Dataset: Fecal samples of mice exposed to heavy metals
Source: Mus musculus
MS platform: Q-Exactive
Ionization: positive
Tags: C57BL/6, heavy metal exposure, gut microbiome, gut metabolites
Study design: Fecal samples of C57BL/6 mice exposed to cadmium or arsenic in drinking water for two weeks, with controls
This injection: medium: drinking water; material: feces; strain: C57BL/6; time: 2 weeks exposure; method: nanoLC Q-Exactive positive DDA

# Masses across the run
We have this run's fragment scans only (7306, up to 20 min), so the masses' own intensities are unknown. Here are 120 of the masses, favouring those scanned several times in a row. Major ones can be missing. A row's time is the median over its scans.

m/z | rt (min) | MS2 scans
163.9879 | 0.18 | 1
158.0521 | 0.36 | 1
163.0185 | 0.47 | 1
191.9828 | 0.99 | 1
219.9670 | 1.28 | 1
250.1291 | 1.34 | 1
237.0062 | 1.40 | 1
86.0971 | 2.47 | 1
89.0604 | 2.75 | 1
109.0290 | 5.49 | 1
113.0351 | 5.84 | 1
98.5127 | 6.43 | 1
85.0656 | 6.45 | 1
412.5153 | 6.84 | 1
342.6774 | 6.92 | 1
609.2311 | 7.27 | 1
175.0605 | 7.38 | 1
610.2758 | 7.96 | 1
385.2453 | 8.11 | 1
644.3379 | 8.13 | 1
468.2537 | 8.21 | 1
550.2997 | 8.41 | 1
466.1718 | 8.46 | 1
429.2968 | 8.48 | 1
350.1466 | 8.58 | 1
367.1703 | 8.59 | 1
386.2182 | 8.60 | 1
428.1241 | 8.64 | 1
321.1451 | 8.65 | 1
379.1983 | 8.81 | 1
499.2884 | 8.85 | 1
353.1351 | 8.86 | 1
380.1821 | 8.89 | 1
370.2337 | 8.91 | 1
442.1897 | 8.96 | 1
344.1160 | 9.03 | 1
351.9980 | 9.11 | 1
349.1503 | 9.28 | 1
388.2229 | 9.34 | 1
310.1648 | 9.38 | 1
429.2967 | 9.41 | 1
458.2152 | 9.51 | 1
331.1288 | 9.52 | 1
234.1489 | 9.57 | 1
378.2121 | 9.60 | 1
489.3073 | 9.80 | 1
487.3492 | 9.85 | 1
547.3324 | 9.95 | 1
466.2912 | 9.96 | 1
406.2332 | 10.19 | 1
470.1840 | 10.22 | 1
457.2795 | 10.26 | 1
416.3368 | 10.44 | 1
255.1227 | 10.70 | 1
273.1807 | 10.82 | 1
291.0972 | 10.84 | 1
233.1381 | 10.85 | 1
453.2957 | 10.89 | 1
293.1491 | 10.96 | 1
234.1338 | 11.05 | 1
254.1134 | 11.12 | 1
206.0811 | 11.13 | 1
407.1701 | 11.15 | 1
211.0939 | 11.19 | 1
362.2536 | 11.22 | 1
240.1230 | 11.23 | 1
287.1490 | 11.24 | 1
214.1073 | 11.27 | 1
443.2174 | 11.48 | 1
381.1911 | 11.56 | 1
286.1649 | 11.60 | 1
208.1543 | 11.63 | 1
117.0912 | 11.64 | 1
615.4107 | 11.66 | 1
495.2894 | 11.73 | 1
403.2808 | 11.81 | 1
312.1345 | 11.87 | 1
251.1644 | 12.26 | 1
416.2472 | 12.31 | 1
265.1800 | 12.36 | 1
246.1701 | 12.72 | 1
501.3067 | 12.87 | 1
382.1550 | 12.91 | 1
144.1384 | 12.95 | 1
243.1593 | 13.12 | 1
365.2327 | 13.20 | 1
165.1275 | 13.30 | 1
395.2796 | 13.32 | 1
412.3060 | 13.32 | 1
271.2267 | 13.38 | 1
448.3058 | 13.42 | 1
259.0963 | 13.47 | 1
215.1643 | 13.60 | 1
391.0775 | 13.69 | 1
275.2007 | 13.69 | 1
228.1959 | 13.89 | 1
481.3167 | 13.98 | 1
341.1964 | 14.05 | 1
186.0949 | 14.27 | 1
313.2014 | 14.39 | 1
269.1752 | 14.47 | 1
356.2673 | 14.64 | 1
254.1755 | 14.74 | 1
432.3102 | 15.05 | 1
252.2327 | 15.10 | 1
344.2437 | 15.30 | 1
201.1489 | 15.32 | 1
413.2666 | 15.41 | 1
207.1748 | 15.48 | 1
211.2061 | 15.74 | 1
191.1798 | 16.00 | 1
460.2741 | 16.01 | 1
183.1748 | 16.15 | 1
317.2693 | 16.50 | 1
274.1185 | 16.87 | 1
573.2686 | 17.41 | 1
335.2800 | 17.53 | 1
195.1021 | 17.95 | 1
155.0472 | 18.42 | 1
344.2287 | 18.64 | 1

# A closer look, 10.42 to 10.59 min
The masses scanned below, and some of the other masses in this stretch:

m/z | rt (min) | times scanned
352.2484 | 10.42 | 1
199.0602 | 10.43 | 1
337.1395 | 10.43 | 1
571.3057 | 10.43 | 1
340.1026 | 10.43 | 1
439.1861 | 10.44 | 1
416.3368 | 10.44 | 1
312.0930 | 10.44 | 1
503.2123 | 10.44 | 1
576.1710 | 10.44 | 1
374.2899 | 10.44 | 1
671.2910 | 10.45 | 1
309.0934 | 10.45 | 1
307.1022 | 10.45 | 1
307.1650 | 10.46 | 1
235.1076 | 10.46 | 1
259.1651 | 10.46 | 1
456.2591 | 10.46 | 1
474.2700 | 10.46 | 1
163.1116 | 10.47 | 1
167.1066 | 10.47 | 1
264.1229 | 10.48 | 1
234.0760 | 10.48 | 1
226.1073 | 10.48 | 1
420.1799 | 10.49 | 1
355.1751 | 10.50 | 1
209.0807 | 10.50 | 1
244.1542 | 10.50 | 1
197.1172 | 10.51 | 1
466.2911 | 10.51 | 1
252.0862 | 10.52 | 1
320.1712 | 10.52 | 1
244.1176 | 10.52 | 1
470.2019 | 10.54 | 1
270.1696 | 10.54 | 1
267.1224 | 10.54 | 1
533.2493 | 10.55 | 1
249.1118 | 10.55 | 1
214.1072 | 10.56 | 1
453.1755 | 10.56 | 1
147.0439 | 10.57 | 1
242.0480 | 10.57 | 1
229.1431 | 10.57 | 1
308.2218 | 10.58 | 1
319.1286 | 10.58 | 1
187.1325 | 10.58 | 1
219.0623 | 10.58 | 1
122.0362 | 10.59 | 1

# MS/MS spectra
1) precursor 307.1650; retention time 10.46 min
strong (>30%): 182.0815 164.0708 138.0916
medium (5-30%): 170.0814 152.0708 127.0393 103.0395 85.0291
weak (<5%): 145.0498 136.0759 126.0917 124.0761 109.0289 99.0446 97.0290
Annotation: Peaks explained: 182.0815 C9H12NO3+, 164.0708 C9H10NO2+, 138.0916 C8H12NO+. The ion is C16H23N2O4+. (p = 0.99)

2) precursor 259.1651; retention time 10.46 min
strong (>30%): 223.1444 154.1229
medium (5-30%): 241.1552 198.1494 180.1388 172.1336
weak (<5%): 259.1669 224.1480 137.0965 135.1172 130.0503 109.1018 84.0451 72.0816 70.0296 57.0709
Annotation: Ion C12H23N2O4+, likely [M+H]+ of C12H22N2O4; structure open. (p = 0.91) Class: Fatty Acyls.

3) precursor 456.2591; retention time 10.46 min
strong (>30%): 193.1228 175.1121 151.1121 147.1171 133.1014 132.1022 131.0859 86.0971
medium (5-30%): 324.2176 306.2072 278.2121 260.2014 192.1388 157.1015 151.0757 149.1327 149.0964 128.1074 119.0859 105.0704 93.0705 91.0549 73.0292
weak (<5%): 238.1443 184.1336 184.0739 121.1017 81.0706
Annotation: Fragment formulas: 133.1014 C10H13+, 132.1022 C6H14NO2+, 86.0971 C5H12N+. Ion C23H38NO8+, likely [M+H]+ of C23H37NO8; structure open. (p = 0.79). Class: Carboxylic acids and derivatives.
Candidates for C23H37NO8 [M+H]+, with the chance of each: 15% CCC=CCC1C(=O)CCC1CC(=O)NC(C(=O)OC1OCC(O)C(O)C1O)C(C)CC (in silico) | 85% other

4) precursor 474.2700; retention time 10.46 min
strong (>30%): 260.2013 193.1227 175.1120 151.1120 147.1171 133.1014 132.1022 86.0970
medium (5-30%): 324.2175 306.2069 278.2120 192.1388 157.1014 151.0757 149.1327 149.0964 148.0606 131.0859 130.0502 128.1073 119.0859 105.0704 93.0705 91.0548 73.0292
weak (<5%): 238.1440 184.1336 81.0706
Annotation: Ion C23H40NO9+, likely [M+H]+ of C23H39NO9; structure open. (p = 0.85) Class: Carboxylic acids and derivatives.

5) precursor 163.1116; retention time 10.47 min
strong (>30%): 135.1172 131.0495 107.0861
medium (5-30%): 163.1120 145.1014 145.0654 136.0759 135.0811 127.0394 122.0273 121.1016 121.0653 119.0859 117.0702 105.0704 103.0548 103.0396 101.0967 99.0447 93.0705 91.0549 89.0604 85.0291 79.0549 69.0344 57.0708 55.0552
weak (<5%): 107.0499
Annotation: Assigned product ions: 135.1172 C10H15+, 121.1016 C9H13+, 107.0861 C8H11+, 103.0548 C8H7+, 93.0705 C7H9+, 57.0708 C4H9+. The ion is C11H15O+. (p = 1.00)

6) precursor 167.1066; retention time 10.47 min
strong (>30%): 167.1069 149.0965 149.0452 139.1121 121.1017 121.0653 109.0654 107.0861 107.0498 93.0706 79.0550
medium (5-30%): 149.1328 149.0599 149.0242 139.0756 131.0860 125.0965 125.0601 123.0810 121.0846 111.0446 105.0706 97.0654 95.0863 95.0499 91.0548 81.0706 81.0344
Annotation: Ion C10H15O2+, likely [M+H]+ of C10H14O2; structure open. (p = 0.78)

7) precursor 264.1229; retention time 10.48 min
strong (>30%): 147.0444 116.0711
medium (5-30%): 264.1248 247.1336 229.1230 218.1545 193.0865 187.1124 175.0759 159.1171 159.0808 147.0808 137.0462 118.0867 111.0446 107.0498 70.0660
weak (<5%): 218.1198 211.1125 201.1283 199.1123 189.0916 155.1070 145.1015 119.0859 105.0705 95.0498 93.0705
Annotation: Ion formula probably C14H18NO4+. (p = 0.56)

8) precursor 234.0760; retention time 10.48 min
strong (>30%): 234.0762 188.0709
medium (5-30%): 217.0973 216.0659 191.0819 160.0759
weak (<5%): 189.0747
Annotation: Ion C12H12NO4+, likely [M+H]+ of C12H11NO4; structure open. (p = 0.93)

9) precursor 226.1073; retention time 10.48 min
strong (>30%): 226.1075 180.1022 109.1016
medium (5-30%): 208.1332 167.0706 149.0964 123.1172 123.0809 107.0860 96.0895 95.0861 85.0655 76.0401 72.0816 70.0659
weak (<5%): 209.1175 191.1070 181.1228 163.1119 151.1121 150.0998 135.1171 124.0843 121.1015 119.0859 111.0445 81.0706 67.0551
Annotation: Ion formula probably C11H16NO4+. (p = 0.77)

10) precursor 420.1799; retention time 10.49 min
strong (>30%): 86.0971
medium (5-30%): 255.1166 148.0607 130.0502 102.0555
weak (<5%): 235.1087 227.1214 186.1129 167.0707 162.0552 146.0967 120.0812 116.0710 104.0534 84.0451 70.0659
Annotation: Ion C17H30N3O7S+, likely [M+H]+ of C17H29N3O7S; structure open. (p = 0.79).
Candidates for C17H29N3O7S [M+H]+, with the chance of each: 49% CSCCC(NC=O)C(=O)NC(CC(C)C)C(=O)NC(CCC(=O)O)C(=O)O | 51% other

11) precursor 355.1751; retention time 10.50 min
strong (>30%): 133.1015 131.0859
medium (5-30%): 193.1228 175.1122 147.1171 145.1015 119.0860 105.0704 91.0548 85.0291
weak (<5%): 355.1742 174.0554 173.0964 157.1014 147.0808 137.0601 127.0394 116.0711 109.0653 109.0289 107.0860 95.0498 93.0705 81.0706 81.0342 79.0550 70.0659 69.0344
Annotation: Fragments: 175.1122 C12H15O+, 147.1171 C11H15+, 133.1015 C10H13+, 131.0859 C10H11+. Level 3: related to the [M+H-H2O]+ ion of a known compound, CC(=O)CCC1=C(C)C(OC2OC(CO)C(O)C(O)C2O)C(O)CC1(C)C, with -CH4 (-16.0313 Da). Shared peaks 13, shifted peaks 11. Ion formula C18H27O7+. Treat the relationship as a lead only.

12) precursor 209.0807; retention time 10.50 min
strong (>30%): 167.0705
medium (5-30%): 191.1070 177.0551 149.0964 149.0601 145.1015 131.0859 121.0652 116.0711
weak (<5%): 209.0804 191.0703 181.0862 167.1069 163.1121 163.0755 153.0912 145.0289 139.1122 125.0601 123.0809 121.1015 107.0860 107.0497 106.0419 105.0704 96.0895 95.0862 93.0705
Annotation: The ion is C11H13O4+. (p = 1.00)

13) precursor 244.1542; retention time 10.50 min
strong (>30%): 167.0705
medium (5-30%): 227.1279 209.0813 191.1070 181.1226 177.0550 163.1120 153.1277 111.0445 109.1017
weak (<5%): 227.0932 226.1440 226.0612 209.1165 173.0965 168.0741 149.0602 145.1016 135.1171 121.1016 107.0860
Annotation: The ion is C12H22NO4+. (p = 0.91)

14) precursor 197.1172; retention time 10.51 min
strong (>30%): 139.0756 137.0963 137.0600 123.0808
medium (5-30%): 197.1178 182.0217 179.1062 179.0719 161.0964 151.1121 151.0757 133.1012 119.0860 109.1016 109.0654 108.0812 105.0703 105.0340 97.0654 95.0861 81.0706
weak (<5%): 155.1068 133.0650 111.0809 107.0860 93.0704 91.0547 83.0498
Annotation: Fragments: 137.0600 C8H9O2+, 123.0808 C8H11O+. The ion is C11H17O3+. (p = 0.99)

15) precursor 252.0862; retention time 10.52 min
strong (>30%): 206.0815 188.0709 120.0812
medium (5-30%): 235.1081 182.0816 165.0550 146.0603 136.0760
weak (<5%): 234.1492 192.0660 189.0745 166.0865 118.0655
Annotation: Assigned product ions: 206.0815 C11H12NO3+, 188.0709 C11H10NO2+, 136.0760 C8H10NO+, 120.0812 C8H10N+. Likely n-carboxyacetyl-d-phenylalanine, O=C(O)CC(=O)NC(Cc1ccccc1)C(=O)O (C12H13NO5, [M+H]+). (p = 0.74). Class: Carboxylic acids and derivatives.
Candidates for C12H13NO5 [M+H]+, with the chance of each: 74% n-carboxyacetyl-d-phenylalanine, O=C(O)CC(=O)NC(Cc1ccccc1)C(=O)O | 26% other

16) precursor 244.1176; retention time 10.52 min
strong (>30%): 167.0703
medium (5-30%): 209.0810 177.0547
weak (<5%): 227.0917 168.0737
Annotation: Ion C11H18NO5+, likely [M+NH4]+ of C11H14O5; structure open. (p = 0.99).
Candidates for C11H14O5 [M+NH4]+, with the chance of each: 10% 3-(3-methylfuran-2,5-diyl)-dipropionic acid, Cc1cc(CCC(=O)O)oc1CCC(=O)O | 90% other

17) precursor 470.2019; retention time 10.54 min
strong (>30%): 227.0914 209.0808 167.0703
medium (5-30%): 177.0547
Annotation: Appears at about the same time as scan 16, and together they fit one molecule, C11H14O5, as [M+NH4]+ there and [2M+NH4]+ here. The ion is then C22H32NO10+.

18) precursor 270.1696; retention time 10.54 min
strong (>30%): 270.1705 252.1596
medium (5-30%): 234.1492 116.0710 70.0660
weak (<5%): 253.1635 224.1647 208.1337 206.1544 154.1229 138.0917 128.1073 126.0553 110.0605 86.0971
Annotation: Fragment formulas: 252.1596 C14H22NO3+, 116.0710 C5H10NO2+, 70.0660 C4H8N+. The ion is C14H24NO4+. (p = 1.00)

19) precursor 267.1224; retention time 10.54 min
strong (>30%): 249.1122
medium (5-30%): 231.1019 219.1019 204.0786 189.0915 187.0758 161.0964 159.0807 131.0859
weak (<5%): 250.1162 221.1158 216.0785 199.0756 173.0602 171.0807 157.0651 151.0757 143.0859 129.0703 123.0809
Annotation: Assigned ions: 249.1122 C14H17O4+, 231.1019 C14H15O3+, 189.0915 C12H13O2+, 187.0758 C12H11O2+, 159.0807 C11H11O+, 131.0859 C10H11+. Ion C14H19O5+, likely [M+H]+ of C14H18O5; structure open. (p = 0.93)

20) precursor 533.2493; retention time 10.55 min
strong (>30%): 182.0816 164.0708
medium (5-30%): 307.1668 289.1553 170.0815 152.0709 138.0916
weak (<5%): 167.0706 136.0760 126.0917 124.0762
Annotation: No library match. Ranked ion formulas (unconfirmed): C27H37N2O9+ 0.08.

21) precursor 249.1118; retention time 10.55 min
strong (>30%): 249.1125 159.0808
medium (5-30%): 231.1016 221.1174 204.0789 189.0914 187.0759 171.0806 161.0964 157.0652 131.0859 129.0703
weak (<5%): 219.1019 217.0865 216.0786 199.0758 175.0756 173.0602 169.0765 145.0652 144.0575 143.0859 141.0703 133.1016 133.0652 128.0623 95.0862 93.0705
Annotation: Comes out with scan 19, and the two masses fit one molecule, C14H18O5, as [M+H]+ there and [M+H-H2O]+ here. So this ion is probably C14H17O4+.

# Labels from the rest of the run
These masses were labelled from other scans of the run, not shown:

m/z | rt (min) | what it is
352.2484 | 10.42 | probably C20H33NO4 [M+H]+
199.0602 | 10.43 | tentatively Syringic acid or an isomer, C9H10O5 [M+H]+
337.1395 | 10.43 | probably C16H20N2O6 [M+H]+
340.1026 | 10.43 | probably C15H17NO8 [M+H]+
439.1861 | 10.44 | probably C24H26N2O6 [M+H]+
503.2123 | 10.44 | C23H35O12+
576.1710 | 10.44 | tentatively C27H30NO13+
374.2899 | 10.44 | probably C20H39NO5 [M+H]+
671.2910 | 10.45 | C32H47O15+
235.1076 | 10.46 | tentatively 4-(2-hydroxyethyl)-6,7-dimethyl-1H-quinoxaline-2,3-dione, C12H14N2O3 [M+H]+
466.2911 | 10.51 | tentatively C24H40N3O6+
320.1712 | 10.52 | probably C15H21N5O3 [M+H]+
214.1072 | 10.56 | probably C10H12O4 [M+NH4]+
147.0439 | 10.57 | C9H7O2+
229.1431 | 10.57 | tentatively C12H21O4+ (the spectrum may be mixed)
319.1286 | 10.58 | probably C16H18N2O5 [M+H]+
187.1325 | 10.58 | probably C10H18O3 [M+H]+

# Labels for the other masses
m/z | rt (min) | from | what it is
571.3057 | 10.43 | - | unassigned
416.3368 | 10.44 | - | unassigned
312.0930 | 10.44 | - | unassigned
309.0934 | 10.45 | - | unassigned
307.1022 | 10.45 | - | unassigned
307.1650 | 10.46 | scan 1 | C16H23N2O4+
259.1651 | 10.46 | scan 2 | probably C12H22N2O4 [M+H]+
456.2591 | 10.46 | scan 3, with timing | probably [M+H-H2O]+ of the molecule that gives 474.2700 (C23H39NO9)
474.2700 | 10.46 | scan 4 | probably C23H39NO9 [M+H]+
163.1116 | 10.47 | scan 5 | C11H15O+
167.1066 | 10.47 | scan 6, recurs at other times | probably C10H14O2 [M+H]+ (perhaps background, or a peak's tail)
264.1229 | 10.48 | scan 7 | tentatively C14H18NO4+
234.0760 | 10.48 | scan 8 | probably C12H11NO4 [M+H]+
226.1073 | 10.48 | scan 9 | tentatively C11H16NO4+
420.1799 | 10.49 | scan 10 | probably C17H29N3O7S [M+H]+
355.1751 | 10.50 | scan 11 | C18H27O7+
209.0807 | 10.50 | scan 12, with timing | probably [M+H-H2O]+ of the molecule that gives 244.1176 (C11H14O5)
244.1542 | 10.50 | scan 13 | C12H22NO4+
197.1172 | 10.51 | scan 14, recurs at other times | C11H17O3+ (perhaps background, or a peak's tail)
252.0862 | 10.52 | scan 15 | likely n-carboxyacetyl-d-phenylalanine, C12H13NO5 [M+H]+
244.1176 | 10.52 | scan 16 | probably C11H14O5 [M+NH4]+
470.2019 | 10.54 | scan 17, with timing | probably [2M+NH4]+ of the molecule that gives 244.1176 (C11H14O5)
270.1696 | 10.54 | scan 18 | C14H24NO4+
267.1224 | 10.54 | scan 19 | probably C14H18O5 [M+H]+
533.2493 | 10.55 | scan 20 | unassigned
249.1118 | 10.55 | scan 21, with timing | probably [M+H-H2O]+ of the molecule that gives 267.1224 (C14H18O5)
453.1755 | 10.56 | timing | probably [2M+H]+ of the molecule that gives 244.1176 (C11H14O5)
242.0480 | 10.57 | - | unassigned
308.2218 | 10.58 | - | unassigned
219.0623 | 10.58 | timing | probably [M+Na]+ of the molecule that gives 214.1072 (C10H12O4)
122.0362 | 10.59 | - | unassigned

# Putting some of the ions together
- At 10.46 min, 2 masses probably come from one molecule, C23H39NO9: 474.2700 [M+H]+ and 456.2591 [M+H-H2O]+.
- At 10.52 min, 4 masses probably come from one molecule, C11H14O5: 244.1176 [M+NH4]+, 209.0807 [M+H-H2O]+, 453.1755 [2M+H]+ and 470.2019 [2M+NH4]+.
- At 10.54 min, 2 masses probably come from one molecule, C14H18O5: 267.1224 [M+H]+ and 249.1118 [M+H-H2O]+.
- At 10.56 min, 2 masses probably come from one molecule, C10H12O4: 214.1072 [M+NH4]+ and 219.0623 [M+Na]+.